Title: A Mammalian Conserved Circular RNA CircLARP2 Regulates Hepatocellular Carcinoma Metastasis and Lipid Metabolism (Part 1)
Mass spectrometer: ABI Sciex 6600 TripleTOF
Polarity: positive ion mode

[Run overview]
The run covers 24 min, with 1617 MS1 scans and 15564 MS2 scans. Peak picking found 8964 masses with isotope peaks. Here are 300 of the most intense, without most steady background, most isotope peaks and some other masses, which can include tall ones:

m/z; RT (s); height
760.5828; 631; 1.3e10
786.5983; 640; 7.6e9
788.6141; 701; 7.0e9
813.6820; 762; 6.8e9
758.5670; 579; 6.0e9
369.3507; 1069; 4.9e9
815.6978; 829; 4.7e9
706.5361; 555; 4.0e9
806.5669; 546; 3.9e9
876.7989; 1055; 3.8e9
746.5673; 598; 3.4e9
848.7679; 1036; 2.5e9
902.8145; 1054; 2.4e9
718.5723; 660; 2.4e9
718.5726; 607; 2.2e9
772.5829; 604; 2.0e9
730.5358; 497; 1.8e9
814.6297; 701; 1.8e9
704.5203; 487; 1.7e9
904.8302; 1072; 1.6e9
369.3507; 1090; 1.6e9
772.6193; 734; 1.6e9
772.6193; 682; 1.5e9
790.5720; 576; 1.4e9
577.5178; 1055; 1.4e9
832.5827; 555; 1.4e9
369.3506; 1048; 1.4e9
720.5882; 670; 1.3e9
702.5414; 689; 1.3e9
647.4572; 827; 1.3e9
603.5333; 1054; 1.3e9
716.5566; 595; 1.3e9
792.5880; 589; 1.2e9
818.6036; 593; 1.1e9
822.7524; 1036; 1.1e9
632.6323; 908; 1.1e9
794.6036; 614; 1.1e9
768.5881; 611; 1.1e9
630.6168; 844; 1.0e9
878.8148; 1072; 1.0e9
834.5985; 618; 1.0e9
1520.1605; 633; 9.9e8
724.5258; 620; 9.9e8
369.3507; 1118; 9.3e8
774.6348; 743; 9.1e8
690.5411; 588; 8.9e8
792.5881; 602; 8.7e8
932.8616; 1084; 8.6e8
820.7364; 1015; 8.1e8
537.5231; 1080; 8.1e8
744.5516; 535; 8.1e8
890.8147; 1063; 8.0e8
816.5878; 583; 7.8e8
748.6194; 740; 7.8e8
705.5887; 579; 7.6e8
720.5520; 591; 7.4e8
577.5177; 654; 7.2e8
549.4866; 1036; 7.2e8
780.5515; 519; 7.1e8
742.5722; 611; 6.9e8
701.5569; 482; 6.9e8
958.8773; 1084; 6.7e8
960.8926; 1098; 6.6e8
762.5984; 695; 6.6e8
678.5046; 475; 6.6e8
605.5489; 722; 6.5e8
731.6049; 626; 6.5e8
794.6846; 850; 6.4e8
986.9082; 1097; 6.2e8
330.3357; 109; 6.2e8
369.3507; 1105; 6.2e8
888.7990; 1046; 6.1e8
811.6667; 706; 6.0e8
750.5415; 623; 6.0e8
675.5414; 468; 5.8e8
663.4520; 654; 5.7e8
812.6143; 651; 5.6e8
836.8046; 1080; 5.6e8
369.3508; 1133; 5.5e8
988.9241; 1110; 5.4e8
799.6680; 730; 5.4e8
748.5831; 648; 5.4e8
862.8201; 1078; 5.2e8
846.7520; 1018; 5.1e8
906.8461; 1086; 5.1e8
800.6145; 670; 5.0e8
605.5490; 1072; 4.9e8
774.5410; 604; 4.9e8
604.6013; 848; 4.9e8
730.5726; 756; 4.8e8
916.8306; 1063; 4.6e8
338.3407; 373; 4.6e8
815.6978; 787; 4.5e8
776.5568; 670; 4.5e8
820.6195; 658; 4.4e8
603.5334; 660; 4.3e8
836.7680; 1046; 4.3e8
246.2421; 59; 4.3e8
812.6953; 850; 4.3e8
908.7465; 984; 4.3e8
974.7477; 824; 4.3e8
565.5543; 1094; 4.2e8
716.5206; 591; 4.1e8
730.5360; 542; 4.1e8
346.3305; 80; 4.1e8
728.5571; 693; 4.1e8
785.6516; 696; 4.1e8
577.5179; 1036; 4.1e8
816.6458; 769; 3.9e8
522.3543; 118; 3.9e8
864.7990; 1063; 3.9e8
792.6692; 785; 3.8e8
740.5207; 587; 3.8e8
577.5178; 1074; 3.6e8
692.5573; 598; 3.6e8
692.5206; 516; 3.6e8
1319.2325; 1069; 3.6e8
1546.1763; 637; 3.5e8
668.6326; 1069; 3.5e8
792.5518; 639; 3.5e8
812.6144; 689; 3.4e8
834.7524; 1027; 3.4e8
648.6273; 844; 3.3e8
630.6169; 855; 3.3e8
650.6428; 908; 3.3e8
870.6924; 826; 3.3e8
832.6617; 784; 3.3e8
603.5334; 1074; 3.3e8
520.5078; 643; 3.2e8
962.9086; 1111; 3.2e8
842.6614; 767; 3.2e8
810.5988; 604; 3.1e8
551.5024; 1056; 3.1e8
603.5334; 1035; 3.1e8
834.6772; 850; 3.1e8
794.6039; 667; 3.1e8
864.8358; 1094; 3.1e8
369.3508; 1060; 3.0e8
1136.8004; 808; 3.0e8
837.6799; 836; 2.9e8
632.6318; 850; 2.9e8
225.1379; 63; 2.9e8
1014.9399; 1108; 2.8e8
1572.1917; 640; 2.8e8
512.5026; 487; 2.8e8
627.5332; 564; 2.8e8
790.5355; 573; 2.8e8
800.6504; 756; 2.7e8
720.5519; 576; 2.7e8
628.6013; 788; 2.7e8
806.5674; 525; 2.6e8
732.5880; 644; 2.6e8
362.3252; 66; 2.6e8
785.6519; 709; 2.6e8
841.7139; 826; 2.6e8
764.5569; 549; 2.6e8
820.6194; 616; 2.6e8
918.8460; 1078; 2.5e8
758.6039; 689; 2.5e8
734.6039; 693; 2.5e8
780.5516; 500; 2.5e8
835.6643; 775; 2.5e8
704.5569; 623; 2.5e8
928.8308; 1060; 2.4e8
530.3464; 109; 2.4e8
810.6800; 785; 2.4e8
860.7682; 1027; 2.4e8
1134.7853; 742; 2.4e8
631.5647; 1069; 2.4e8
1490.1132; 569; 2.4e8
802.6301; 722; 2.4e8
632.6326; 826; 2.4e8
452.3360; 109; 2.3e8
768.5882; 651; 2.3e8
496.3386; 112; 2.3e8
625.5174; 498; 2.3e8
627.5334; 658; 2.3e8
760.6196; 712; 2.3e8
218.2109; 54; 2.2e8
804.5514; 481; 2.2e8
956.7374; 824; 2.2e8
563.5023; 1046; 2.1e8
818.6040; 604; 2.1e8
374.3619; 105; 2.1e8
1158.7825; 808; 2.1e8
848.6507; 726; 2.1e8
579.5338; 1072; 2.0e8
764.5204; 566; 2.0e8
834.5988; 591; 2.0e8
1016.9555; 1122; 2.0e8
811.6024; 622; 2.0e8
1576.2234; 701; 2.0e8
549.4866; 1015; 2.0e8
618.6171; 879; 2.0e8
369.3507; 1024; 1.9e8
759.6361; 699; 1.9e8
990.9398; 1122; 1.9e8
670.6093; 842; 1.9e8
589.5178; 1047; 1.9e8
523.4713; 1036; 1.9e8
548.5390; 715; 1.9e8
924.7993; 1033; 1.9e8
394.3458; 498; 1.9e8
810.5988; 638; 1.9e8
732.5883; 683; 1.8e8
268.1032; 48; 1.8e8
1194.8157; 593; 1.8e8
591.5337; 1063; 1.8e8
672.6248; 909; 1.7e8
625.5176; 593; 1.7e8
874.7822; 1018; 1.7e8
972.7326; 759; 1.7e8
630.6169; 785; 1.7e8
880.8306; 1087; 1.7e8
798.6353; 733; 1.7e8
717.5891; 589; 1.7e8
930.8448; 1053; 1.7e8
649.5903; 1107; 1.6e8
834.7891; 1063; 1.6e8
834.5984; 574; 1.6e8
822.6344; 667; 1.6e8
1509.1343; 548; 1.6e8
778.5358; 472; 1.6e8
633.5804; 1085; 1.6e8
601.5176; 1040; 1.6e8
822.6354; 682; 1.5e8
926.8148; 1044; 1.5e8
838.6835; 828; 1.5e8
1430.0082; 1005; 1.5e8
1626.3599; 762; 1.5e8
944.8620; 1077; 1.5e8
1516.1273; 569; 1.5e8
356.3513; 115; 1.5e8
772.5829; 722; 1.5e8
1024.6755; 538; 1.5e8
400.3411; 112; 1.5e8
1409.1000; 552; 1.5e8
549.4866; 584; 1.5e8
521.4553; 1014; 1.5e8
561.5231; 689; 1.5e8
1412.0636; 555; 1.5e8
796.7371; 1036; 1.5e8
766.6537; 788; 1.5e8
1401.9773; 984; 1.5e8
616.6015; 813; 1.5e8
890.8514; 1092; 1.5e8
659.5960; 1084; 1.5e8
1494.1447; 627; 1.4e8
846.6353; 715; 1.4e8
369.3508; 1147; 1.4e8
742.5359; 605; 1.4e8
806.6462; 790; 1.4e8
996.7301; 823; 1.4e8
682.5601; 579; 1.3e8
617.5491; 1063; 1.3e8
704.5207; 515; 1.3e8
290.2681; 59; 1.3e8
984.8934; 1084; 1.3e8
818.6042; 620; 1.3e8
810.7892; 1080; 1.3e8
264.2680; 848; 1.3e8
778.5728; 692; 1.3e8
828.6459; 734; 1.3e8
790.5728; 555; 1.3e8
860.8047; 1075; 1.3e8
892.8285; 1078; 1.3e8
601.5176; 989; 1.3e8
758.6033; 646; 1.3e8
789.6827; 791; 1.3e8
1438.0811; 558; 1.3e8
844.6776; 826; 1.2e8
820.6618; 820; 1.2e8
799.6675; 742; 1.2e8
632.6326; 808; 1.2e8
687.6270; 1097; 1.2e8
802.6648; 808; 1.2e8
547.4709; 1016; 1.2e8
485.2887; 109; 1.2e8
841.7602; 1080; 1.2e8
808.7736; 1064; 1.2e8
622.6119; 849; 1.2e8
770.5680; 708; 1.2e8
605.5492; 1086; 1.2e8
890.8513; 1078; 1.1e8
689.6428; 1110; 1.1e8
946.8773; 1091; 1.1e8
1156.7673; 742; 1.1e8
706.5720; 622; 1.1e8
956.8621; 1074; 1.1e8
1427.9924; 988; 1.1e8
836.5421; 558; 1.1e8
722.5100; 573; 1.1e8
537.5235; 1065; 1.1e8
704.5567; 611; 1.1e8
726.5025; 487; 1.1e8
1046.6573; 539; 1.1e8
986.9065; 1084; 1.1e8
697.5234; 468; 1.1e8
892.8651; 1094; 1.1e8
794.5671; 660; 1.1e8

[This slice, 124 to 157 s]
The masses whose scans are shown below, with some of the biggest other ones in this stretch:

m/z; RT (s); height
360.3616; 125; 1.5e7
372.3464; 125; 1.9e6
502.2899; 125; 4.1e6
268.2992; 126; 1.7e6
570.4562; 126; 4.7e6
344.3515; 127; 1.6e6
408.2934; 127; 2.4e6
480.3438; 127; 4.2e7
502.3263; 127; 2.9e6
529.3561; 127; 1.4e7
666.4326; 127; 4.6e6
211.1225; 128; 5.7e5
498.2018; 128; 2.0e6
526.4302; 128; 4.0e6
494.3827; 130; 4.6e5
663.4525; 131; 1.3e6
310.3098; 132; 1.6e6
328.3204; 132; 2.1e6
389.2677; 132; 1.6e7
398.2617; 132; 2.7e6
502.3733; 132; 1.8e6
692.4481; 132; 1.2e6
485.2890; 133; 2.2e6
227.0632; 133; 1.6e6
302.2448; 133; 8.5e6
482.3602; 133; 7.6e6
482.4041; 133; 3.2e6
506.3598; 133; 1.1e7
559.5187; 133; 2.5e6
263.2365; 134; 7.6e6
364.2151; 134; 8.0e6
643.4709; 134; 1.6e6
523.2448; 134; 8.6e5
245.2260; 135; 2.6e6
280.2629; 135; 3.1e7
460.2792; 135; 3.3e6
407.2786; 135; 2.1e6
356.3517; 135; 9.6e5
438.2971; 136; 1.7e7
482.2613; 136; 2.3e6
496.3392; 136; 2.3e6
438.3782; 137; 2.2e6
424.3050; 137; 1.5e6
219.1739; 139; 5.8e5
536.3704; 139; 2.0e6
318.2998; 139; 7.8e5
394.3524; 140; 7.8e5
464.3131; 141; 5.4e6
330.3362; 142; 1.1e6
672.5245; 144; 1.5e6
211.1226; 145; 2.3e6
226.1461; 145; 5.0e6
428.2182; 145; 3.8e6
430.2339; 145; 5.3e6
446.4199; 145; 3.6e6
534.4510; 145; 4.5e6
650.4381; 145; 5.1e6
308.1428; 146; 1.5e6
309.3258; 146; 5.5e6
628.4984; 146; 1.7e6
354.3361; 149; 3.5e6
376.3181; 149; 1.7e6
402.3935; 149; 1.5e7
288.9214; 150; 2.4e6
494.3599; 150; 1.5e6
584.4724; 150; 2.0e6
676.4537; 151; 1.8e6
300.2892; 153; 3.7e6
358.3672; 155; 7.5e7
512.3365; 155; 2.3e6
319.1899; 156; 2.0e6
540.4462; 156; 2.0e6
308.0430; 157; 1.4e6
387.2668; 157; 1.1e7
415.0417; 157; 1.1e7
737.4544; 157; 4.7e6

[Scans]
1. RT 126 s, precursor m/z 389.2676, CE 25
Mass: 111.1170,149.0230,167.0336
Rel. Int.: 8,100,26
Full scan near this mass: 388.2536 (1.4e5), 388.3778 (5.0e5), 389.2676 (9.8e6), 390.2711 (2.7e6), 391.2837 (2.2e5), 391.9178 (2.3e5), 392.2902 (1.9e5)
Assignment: The ion is C24H37O4+.
Peak formulas, by exact mass: 167.0336: C8H7O4+ | 149.0230: C8H5O3+ | 111.1170: C8H15+
Ranked candidates for C24H36O4 [M+H]+: 2-O-(2-cyclohexylethyl) 1-O-octyl benzene-1,2-dicarboxylate, CCCCCCCCOC(=O)c1ccccc1C(=O)OCCC1CCCCC1, p=8% | 2-O-(2-ethylcyclohexyl) 1-O-octyl benzene-1,2-dicarboxylate, CCCCCCCCOC(=O)c1ccccc1C(=O)OC1CCCCC1CC, p=6% | CCCCC(CC)COC(=O)c1ccccc1C(=O)OCCC1CCCCC1, p=6% | none of these, p=80%

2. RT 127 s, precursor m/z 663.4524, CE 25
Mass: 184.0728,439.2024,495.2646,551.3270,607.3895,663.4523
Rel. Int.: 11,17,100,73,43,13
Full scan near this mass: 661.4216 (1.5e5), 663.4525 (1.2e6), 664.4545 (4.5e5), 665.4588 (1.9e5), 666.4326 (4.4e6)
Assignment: The ion is C42H64O4P+.

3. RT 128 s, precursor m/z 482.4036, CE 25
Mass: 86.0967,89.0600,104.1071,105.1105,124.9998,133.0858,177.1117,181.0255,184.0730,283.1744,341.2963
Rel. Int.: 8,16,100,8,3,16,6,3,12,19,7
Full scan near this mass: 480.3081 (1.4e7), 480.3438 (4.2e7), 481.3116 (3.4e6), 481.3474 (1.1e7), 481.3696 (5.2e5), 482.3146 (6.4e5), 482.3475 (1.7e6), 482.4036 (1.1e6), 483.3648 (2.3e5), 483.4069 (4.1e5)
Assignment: Tentative composition C25H56NO7+. The spectrum may be mixed.
Peak formulas, by exact mass: 283.1744: C12H27O7+

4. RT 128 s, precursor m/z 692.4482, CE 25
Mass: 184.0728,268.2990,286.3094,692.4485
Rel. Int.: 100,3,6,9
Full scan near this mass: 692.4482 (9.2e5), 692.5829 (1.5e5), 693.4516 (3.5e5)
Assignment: Tentative composition C35H67NO10P+.
Peak formulas, by exact mass: 692.4485: C35H67NO10P+ precursor | 184.0728: C5H15NO4P+

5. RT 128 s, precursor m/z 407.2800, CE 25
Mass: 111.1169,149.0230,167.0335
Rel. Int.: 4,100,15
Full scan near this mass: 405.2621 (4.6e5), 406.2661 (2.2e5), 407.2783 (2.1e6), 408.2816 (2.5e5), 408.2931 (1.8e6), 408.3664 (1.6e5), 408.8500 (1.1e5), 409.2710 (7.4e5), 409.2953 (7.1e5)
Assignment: Ion C24H39O5+, likely [M+H]+ of C24H38O5; structure open.
Peak formulas, by exact mass: 167.0335: C8H7O4+ | 149.0230: C8H5O3+ | 111.1169: C8H15+
Ranked candidates for C24H38O5 [M+H]+: CCCCC(CC)COC(=O)c1ccccc1C(=O)OCC(CC)CC(O)CC, p=5% | CCCCCCCCOC(=O)c1ccccc1C(=O)OCCCCCCCCO (in silico), p=5% | none of these, p=90%

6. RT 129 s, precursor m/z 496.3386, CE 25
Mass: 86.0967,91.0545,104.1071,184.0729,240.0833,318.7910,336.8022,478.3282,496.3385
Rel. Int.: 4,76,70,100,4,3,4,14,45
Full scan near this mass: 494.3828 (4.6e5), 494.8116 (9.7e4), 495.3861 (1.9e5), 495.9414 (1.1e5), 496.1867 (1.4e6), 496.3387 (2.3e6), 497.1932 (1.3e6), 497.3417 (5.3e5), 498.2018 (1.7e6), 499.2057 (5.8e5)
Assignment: LPC 16:0, C24H50NO7P, [M+H]+; lysophosphatidylcholine by its class-specific fragments.
Peak formulas, by exact mass: 496.3385: C24H51NO7P+ precursor | 478.3282: C24H49NO6P+ (loss of H2O) | 184.0729: C5H15NO4P+ | 104.1071: C5H14NO+ | 91.0545: C7H7+ | 86.0967: C5H12N+

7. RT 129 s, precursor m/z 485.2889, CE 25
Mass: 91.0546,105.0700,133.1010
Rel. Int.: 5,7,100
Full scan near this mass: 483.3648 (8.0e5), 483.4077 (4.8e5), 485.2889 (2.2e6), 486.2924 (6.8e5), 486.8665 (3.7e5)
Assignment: [M+H]+ of C29H40O6, probably CCCc1ccc(C2OC(C(O)CO)C3OC(c4ccc(CCC)cc4)OC(CCC)C3O2)cc1. Class: Benzene and substituted derivatives.
Peak formulas, by exact mass: 133.1010: C10H13+ | 105.0700: C8H9+ | 91.0546: C7H7+ benzyl/tropylium
Ranked candidates for C29H40O6 [M+H]+: CCCc1ccc(C2OC(C(O)CO)C3OC(c4ccc(CCC)cc4)OC(CCC)C3O2)cc1, p=86% | none of these, p=14%

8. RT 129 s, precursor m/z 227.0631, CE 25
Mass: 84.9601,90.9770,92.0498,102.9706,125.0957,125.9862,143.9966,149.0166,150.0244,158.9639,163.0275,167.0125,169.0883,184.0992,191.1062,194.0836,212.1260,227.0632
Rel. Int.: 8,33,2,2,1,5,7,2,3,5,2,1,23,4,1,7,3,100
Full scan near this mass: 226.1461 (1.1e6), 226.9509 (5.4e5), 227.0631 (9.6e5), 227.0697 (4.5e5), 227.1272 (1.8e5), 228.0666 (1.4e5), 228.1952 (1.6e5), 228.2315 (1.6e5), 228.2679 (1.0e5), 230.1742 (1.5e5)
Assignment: Tentative composition C13H11N2S+. The spectrum may be mixed.

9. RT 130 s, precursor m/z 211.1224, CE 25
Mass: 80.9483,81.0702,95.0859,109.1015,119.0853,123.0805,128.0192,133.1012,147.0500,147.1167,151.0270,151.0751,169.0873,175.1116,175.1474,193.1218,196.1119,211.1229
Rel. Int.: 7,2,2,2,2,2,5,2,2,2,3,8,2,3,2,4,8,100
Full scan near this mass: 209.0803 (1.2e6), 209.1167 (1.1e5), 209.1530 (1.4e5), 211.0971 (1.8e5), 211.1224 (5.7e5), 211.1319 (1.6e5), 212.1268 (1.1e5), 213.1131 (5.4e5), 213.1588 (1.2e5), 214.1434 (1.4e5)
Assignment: Tentative composition C14H15N2+.

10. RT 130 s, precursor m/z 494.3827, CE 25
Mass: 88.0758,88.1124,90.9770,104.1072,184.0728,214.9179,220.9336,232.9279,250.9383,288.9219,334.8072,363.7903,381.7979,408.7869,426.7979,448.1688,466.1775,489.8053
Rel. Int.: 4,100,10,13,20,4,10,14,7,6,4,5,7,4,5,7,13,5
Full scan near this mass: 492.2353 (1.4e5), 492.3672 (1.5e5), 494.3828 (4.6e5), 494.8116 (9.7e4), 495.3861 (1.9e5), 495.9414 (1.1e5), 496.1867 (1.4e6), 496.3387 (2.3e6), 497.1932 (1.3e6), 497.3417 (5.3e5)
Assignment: By mass alone: 104.1072 C5H14NO+, 88.1124 C5H14N+. Candidate ion formulas, none certain: C29H52NO5+, score 0.29. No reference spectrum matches.

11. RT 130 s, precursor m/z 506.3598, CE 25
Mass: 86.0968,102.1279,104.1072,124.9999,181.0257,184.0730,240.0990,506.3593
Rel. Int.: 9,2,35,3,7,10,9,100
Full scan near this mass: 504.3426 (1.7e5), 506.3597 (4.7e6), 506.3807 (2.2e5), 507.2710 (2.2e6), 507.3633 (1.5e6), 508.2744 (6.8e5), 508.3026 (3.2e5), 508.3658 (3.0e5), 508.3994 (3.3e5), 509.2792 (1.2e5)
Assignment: Lipid LPC O-18:2 (C26H52NO6P, [M+H]+); chains and positions are not fixed.
Peak formulas, by exact mass: 506.3593: C26H53NO6P+ precursor | 240.0990: C8H19NO5P+ | 184.0730: C5H15NO4P+ | 181.0257: C5H10O5P+ | 124.9999: C2H6O4P+ | 104.1072: C5H14NO+ | 102.1279: C6H16N+ | 86.0968: C5H12N+

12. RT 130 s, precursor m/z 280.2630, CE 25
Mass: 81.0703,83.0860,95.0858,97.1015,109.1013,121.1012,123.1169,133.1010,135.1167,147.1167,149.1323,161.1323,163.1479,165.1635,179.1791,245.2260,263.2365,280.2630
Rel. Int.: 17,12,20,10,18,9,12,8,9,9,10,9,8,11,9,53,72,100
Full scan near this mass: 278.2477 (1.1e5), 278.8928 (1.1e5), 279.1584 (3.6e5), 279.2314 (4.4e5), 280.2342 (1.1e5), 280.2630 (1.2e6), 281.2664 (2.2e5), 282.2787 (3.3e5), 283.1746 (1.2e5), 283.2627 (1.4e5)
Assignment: The ion is C18H34NO+.
Peak formulas, by exact mass: 280.2630: C18H34NO+ precursor | 263.2365: C18H31O+ (loss of NH3) | 245.2260: C18H29+ (loss of H2O + NH3) | 179.1791: C13H23+ | 165.1635: C12H21+ | 163.1479: C12H19+ | 149.1323: C11H17+ | 147.1167: C11H15+ | 135.1167: C10H15+ | 133.1010: C10H13+ | 123.1169: C9H15+ | 121.1012: C9H13+ | 109.1013: C8H13+ | 97.1015: C7H13+ | 95.0858: C7H11+ | 83.0860: C6H11+ | 81.0703: C6H9+

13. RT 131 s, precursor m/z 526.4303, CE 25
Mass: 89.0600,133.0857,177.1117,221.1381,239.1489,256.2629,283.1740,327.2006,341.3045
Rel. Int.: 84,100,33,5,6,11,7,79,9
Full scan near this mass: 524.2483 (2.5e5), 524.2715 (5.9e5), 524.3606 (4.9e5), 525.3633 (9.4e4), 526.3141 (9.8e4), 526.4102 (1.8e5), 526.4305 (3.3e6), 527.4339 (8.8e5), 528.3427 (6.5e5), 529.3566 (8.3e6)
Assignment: Ion C27H60NO8+, likely [M+NH4]+ of C27H56O8; structure open.
Peak formulas, by exact mass: 327.2006: C14H31O8+ | 256.2629: C16H34NO+ | 239.1489: C10H23O6+
Ranked candidates for C27H56O8 [M+NH4]+: CCCCCCCCCCCCCOCCOCCOCCOCCOCCOCCOCCO, p=19% | CCCCCCCCCCCC(C)OCCOCCOCCOCCOCCOCCOCCO (in silico), p=10% | none of these, p=71%

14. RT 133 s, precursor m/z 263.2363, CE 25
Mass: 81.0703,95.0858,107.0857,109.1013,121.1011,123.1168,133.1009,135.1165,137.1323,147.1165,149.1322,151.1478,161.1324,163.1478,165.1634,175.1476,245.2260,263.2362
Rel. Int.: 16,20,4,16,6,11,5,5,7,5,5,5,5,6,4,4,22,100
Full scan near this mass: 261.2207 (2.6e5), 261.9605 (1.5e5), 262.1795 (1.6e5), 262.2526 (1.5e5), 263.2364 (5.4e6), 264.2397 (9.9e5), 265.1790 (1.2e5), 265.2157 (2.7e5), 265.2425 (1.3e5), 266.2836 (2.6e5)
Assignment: Comes out with scan 12, and together they fit one molecule, C18H33NO, as [M+H]+ there and [M+H-NH3]+ here. That would make the ion C18H31O+.
Peak formulas, by exact mass: 263.2362: C18H31O+ precursor | 245.2260: C18H29+ (loss of H2O) | 175.1476: C13H19+ (loss of C5H12O) | 165.1634: C12H21+ (loss of C6H10O) | 163.1478: C12H19+ | 161.1324: C12H17+ | 151.1478: C11H19+ | 149.1322: C11H17+ | 147.1165: C11H15+ | 137.1323: C10H17+ | 135.1165: C10H15+ | 133.1009: C10H13+ | 123.1168: C9H15+ | 121.1011: C9H13+ | 109.1013: C8H13+ | 107.0857: C8H11+ | 95.0858: C7H11+ | 81.0703: C6H9+

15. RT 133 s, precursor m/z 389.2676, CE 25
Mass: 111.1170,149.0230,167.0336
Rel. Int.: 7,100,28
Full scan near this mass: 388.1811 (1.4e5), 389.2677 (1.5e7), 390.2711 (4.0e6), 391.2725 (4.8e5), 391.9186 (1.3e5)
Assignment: The ion is C24H37O4+.
Peak formulas, by exact mass: 167.0336: C8H7O4+ | 149.0230: C8H5O3+ | 111.1170: C8H15+
Ranked candidates for C24H36O4 [M+H]+: 2-O-(2-cyclohexylethyl) 1-O-octyl benzene-1,2-dicarboxylate, CCCCCCCCOC(=O)c1ccccc1C(=O)OCCC1CCCCC1, p=8% | 2-O-(2-ethylcyclohexyl) 1-O-octyl benzene-1,2-dicarboxylate, CCCCCCCCOC(=O)c1ccccc1C(=O)OC1CCCCC1CC, p=6% | CCCCC(CC)COC(=O)c1ccccc1C(=O)OCCC1CCCCC1, p=6% | none of these, p=80%

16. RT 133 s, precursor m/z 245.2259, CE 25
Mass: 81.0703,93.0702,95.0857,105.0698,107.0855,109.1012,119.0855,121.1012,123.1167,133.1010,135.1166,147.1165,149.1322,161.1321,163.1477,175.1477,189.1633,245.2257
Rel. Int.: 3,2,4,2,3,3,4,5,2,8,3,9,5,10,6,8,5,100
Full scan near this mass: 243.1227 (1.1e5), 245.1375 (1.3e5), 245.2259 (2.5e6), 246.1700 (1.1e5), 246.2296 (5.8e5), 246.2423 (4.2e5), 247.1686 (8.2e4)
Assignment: Elutes with scan 12, which has this ion among its fragments, so it may be a piece broken off in the ion source. From this scan alone: The ion is C18H29+. May be an in-source fragment.
Peak formulas, by exact mass: 245.2257: C18H29+ precursor | 189.1633: C14H21+ (loss of C4H8) | 175.1477: C13H19+ (loss of C5H10) | 163.1477: C12H19+ (loss of C6H10) | 161.1321: C12H17+ (loss of C6H12) | 149.1322: C11H17+ (loss of C7H12) | 147.1165: C11H15+ (loss of C7H14) | 135.1166: C10H15+ | 133.1010: C10H13+ | 123.1167: C9H15+ | 121.1012: C9H13+ | 119.0855: C9H11+ | 109.1012: C8H13+ | 107.0855: C8H11+ | 105.0698: C8H9+ | 95.0857: C7H11+ | 93.0702: C7H9+ | 81.0703: C6H9+

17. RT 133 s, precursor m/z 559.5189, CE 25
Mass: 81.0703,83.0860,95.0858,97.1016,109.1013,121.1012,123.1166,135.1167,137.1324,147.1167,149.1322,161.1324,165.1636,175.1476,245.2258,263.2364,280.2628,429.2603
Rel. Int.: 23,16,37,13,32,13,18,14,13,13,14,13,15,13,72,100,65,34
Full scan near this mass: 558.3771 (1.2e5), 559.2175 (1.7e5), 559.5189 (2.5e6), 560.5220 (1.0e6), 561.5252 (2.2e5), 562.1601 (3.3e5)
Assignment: Comes out with scan 12, and the two masses fit one molecule, C18H33NO, as [M+H]+ there and [2M+H]+ here. That would make the ion C36H67N2O2+.
Peak formulas, by exact mass: 280.2628: C18H34NO+ | 263.2364: C18H31O+ | 245.2258: C18H29+ | 175.1476: C13H19+ | 165.1636: C12H21+ | 161.1324: C12H17+ | 149.1322: C11H17+ | 147.1167: C11H15+ | 137.1324: C10H17+ | 135.1167: C10H15+ | 123.1166: C9H15+ | 121.1012: C9H13+ | 109.1013: C8H13+ | 97.1016: C7H13+ | 95.0858: C7H11+ | 83.0860: C6H11+ | 81.0703: C6H9+

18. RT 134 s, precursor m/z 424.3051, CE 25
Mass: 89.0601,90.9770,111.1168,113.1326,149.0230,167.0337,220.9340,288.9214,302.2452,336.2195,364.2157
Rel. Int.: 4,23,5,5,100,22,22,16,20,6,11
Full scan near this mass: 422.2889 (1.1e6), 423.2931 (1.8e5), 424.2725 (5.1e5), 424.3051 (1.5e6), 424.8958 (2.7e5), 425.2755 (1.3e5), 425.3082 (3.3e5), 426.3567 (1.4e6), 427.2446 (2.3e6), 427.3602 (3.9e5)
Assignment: Ion C24H42NO5+, likely [M+NH4]+ of C24H38O5; structure open.
Peak formulas, by exact mass: 167.0337: C8H7O4+ | 149.0230: C8H5O3+ | 113.1326: C8H17+ | 111.1168: C8H15+

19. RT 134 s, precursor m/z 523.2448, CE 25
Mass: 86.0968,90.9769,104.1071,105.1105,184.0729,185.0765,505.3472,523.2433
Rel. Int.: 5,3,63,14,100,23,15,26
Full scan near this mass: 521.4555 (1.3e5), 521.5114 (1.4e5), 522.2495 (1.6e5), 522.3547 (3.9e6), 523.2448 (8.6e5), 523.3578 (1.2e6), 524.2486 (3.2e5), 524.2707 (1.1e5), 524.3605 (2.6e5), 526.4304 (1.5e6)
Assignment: By mass alone: 104.1071 C5H14NO+, 86.0968 C5H12N+. Formula: undetermined. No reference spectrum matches. The spectrum may be mixed.

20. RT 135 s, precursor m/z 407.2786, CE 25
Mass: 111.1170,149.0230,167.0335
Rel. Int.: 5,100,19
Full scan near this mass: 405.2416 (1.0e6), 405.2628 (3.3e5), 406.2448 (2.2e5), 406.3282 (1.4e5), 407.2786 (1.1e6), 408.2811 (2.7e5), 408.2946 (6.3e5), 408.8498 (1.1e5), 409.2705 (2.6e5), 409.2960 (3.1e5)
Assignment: Ion C24H39O5+, likely [M+H]+ of C24H38O5; structure open.
Peak formulas, by exact mass: 167.0335: C8H7O4+ | 149.0230: C8H5O3+ | 111.1170: C8H15+
Ranked candidates for C24H38O5 [M+H]+: CCCCC(CC)COC(=O)c1ccccc1C(=O)OCC(CC)CC(O)CC, p=5% | CCCCCCCCOC(=O)c1ccccc1C(=O)OCCCCCCCCO (in silico), p=5% | none of these, p=90%

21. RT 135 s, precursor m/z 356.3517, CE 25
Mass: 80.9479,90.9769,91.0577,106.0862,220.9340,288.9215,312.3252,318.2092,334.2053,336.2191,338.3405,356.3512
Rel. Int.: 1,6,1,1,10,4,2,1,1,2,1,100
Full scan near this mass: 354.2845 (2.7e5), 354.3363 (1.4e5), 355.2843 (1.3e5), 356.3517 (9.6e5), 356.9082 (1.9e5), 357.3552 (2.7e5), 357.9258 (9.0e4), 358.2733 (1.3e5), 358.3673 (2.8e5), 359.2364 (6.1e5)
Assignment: Tentative composition C22H46NO2+.

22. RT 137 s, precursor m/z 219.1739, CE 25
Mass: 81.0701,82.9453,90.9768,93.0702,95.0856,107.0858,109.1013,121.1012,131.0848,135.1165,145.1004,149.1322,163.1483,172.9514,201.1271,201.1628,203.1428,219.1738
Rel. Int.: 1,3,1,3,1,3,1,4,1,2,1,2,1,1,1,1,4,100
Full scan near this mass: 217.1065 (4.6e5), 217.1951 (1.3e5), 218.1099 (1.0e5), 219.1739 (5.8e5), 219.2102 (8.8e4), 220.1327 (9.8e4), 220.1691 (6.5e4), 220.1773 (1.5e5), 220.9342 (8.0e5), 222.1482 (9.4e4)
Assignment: The ion is C15H23O+.
Peak formulas, by exact mass: 219.1738: C15H23O+ precursor | 203.1428: C14H19O+ (loss of CH4) | 163.1483: C12H19+ (loss of C3H4O) | 149.1322: C11H17+ (loss of C4H6O) | 145.1004: C11H13+ (loss of C4H10O) | 135.1165: C10H15+ (loss of C5H8O) | 131.0848: C10H11+ (loss of C5H12O) | 121.1012: C9H13+ (loss of C6H10O) | 109.1013: C8H13+ | 107.0858: C8H11+ | 95.0856: C7H11+ | 93.0702: C7H9+ | 81.0701: C6H9+

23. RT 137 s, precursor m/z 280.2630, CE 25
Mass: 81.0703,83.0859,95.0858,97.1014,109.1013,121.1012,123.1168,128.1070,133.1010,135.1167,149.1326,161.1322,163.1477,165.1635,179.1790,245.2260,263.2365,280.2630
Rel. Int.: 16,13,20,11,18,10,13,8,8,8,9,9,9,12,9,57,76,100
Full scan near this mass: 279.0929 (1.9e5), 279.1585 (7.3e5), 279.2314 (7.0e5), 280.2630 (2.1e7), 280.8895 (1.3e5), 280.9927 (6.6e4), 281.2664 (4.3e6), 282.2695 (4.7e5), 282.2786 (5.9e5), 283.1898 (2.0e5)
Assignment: The ion is C18H34NO+.
Peak formulas, by exact mass: 280.2630: C18H34NO+ precursor | 263.2365: C18H31O+ (loss of NH3) | 245.2260: C18H29+ (loss of H2O + NH3) | 179.1790: C13H23+ | 165.1635: C12H21+ | 163.1477: C12H19+ | 149.1326: C11H17+ | 135.1167: C10H15+ | 133.1010: C10H13+ | 128.1070: C7H14NO+ | 123.1168: C9H15+ | 121.1012: C9H13+ | 109.1013: C8H13+ | 97.1014: C7H13+ | 95.0858: C7H11+ | 83.0859: C6H11+ | 81.0703: C6H9+

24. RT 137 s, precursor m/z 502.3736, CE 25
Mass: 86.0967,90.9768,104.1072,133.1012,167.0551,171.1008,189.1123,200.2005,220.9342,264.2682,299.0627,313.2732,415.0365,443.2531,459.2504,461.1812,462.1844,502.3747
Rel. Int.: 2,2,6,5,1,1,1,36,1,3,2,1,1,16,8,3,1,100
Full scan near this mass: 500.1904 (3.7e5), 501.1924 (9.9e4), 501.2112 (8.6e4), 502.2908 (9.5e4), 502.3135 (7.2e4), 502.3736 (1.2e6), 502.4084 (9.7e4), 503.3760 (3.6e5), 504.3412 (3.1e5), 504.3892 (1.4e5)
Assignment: Tentative composition C27H52NO7+. The call may need more than this one scan.
Peak formulas, by exact mass: 502.3747: C27H52NO7+ precursor | 264.2682: C18H34N+ | 200.2005: C12H26NO+ | 167.0551: C5H11O6+ | 133.1012: C10H13+

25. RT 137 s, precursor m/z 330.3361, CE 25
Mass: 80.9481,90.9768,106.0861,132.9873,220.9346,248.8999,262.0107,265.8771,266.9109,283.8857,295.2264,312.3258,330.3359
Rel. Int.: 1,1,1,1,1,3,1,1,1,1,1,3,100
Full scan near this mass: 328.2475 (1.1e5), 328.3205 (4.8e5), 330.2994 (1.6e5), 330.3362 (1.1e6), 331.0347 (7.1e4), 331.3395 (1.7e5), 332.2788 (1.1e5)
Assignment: Tentative composition C20H44NO2+. Another ion of the same compound would help confirm this.

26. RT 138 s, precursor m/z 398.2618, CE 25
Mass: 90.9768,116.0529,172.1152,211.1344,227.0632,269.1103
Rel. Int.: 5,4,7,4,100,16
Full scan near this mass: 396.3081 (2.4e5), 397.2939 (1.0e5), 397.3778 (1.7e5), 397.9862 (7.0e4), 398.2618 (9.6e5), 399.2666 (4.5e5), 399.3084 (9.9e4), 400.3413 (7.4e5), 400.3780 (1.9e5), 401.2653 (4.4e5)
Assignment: Tentative composition C24H36N3S+.
Peak formulas, by exact mass: 269.1103: C16H17N2S+ | 227.0632: C13H11N2S+ | 172.1152: C9H18NS+ | 116.0529: C5H10NS+
Ranked candidates for C24H35N3S [M+H]+: CCCCN(CCCC)C(=S)Nc1ccc(N(c2ccccc2)C(C)C)cc1 (in silico), p=10% | none of these, p=90%

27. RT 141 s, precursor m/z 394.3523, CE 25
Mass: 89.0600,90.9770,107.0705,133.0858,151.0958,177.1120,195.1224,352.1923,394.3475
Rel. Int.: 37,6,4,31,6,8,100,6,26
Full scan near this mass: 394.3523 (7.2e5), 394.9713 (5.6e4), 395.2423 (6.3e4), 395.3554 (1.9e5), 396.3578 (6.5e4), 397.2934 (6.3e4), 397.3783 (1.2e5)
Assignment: Ion C21H48NO5+, likely [M+NH4]+ of C21H44O5; structure open.
Peak formulas, by exact mass: 195.1224: C8H19O5+ | 151.0958: C6H15O4+
Ranked candidates for C21H44O5 [M+NH4]+: 2-[2-[2-(2-tridecoxyethoxy)ethoxy]ethoxy]ethanol, CCCCCCCCCCCCCOCCOCCOCCOCCO, p=13% | 2-[2-[2-(2-tridecan-7-yloxyethoxy)ethoxy]ethoxy]ethanol, CCCCCCC(CCCCCC)OCCOCCOCCOCCO, p=6% | CCCCCCCCCCCC(C)OCCOCCOCCOCCO (in silico), p=4% | none of these, p=77%

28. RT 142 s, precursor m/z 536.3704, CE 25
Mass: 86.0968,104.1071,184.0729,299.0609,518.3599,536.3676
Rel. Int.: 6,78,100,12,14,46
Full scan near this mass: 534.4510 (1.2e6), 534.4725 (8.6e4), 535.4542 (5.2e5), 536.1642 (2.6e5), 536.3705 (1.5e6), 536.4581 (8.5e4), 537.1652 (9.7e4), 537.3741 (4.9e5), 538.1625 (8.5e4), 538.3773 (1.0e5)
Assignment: LPC 19:1, C27H54NO7P, [M+H]+; lysophosphatidylcholine by its class-specific fragments. Double-bond position and branching are not determined.
Peak formulas, by exact mass: 536.3676: C27H55NO7P+ precursor | 518.3599: C27H53NO6P+ (loss of H2O) | 184.0729: C5H15NO4P+ | 104.1071: C5H14NO+ | 86.0968: C5H12N+

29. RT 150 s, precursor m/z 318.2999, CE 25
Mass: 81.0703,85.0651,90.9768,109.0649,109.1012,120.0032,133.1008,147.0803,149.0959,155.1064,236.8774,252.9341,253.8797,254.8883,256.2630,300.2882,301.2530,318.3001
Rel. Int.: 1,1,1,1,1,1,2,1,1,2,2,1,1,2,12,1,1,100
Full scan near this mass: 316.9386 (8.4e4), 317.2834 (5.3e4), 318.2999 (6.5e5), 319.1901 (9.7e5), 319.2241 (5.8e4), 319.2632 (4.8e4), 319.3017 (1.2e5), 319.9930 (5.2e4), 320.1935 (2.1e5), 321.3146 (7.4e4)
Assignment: Ion C18H40NO3+, likely [M+H]+ of C18H39NO3; structure open.
Peak formulas, by exact mass: 318.3001: C18H40NO3+ precursor | 256.2630: C16H34NO+ (loss of C2H6O2) | 155.1064: C9H15O2+ | 133.1008: C10H13+ | 109.1012: C8H13+ | 109.0649: C7H9O+ | 85.0651: C5H9O+ | 81.0703: C6H9+

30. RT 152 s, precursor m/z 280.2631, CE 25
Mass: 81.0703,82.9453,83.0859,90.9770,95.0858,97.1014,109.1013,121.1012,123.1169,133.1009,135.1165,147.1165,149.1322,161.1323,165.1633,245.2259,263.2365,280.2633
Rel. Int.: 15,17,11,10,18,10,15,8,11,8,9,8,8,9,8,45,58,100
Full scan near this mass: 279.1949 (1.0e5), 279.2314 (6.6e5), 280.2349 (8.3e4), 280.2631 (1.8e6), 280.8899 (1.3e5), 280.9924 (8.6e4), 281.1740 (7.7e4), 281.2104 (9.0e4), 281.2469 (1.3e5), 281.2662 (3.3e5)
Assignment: Likely the lipid FA 18:2 amide (C18H33NO, [M+H]+).
Peak formulas, by exact mass: 280.2633: C18H34NO+ precursor | 263.2365: C18H31O+ (loss of NH3) | 245.2259: C18H29+ (loss of H2O + NH3) | 165.1633: C12H21+ | 149.1322: C11H17+ | 147.1165: C11H15+ | 135.1165: C10H15+ | 133.1009: C10H13+ | 123.1169: C9H15+ | 121.1012: C9H13+ | 109.1013: C8H13+ | 97.1014: C7H13+ | 95.0858: C7H11+ | 83.0859: C6H11+ | 81.0703: C6H9+

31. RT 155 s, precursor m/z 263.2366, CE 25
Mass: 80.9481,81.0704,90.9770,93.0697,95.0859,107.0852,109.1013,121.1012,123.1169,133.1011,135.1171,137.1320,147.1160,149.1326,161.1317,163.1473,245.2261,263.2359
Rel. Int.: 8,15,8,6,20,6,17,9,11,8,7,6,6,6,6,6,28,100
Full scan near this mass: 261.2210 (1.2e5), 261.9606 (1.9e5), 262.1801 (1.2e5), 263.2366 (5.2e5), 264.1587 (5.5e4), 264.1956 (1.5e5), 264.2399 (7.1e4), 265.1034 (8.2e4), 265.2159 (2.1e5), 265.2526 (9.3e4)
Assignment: Comes out with scan 30, and together they fit one molecule, C18H33NO, as [M+H]+ there and [M+H-NH3]+ here. Without that clue: A weak lead: FA 18:2, C18H32O2, [M+H-H2O]+.
Peak formulas, by exact mass: 263.2359: C18H31O+ precursor | 245.2261: C18H29+ (loss of H2O) | 161.1317: C12H17+ | 149.1326: C11H17+ | 147.1160: C11H15+ | 137.1320: C10H17+ | 135.1171: C10H15+ | 133.1011: C10H13+ | 123.1169: C9H15+ | 121.1012: C9H13+ | 109.1013: C8H13+ | 107.0852: C8H11+ | 95.0859: C7H11+ | 93.0697: C7H9+ | 81.0704: C6H9+

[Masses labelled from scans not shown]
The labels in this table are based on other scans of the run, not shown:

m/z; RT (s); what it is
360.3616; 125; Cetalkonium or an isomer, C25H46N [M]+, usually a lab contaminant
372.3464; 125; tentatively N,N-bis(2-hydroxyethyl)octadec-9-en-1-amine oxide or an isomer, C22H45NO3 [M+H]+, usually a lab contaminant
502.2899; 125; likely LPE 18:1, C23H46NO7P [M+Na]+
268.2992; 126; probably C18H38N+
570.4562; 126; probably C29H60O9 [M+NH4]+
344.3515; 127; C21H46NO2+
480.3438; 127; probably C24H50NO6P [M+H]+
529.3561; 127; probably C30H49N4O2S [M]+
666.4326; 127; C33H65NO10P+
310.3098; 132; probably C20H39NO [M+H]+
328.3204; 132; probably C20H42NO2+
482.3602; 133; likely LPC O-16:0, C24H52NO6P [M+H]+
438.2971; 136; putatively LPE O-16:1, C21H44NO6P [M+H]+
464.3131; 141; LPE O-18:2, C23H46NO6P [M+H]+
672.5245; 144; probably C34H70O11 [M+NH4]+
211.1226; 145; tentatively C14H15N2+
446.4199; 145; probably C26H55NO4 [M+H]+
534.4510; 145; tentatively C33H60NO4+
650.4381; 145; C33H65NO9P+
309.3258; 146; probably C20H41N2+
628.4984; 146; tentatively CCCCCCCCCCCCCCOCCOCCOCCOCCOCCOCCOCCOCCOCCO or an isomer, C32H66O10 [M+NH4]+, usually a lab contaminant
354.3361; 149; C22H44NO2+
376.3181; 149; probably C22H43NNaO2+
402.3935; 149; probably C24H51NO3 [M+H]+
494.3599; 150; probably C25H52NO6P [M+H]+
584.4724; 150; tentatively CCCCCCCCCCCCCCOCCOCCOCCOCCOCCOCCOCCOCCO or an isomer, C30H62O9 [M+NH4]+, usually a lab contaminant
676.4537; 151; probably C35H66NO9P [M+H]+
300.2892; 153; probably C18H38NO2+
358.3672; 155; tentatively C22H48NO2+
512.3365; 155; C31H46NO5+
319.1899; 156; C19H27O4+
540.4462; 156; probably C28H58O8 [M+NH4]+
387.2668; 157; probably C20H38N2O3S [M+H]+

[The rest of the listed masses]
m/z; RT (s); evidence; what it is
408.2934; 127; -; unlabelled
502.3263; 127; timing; probably [M+Na]+ of the molecule that gives 480.3438 (C24H50NO6P)
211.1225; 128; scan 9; tentatively C14H15N2+
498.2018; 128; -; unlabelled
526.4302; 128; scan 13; probably C27H56O8 [M+NH4]+
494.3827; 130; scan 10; unlabelled
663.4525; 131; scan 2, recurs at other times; probably C42H64O4P+ (perhaps background, or a peak's tail)
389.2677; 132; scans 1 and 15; C24H37O4+
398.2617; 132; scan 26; tentatively C24H36N3S+
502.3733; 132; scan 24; tentatively C27H52NO7+
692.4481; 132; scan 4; tentatively C35H67NO10P+
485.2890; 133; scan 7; likely CCCc1ccc(C2OC(C(O)CO)C3OC(c4ccc(CCC)cc4)OC(CCC)C3O2)cc1, C29H40O6 [M+H]+
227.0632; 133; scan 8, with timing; C13H11N2S+, probably an in-source fragment of the molecule that gives 398.2617 (tentatively C24H36N3S+)
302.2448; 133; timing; probably [M+Na]+ of the molecule that gives 280.2629 (likely FA 18:2 amide)
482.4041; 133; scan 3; tentatively C25H56NO7+ (the spectrum may be mixed)
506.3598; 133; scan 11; LPC O-18:2, C26H52NO6P [M+H]+
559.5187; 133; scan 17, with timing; probably [2M+H]+ of the molecule that gives 280.2629 (likely FA 18:2 amide)
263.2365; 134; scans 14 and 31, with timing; tentatively FA 18:2, C18H32O2 [M+H-H2O]+, though it may just be [M+H-NH3]+ of the molecule that gives 280.2629 (likely FA 18:2 amide)
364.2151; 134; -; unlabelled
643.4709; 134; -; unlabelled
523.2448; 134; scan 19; unlabelled
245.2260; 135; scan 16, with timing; C18H29+, probably an in-source fragment of the molecule that gives 280.2629 (likely FA 18:2 amide)
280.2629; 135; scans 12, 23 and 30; likely FA 18:2 amide, C18H33NO [M+H]+
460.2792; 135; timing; probably [M+Na]+ of the molecule that gives 438.2971 (putatively LPE O-16:1)
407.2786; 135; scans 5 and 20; probably C24H38O5 [M+H]+
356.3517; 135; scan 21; tentatively C22H46NO2+
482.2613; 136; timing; probably [M+2Na-H]+ of the molecule that gives 438.2971 (putatively LPE O-16:1)
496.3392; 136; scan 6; LPC 16:0, C24H50NO7P [M+H]+
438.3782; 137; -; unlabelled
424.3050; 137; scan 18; probably C24H38O5 [M+NH4]+
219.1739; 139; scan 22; C15H23O+
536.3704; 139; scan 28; LPC 19:1, C27H54NO7P [M+H]+
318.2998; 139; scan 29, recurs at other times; probably C18H39NO3 [M+H]+ (perhaps background, or a peak's tail)
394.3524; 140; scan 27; probably C21H44O5 [M+NH4]+
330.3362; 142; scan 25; tentatively C20H44NO2+
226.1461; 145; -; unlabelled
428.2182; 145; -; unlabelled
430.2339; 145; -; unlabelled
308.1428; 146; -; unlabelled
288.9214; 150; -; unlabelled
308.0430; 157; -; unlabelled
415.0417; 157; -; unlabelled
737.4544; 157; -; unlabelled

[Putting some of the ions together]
- At 127 s, 2 masses probably come from one molecule, C24H50NO6P: 480.3438 [M+H]+ and 502.3263 [M+Na]+.
- At 135 s, 4 masses probably come from one molecule, likely FA 18:2 amide (C18H33NO): 280.2629 [M+H]+, 302.2448 [M+Na]+, 559.5187 [2M+H]+ and 245.2260 fragment.
- At 136 s, 3 masses probably come from one molecule, putatively LPE O-16:1 (C21H44NO6P): 438.2971 [M+H]+, 460.2792 [M+Na]+ and 482.2613 [M+2Na-H]+.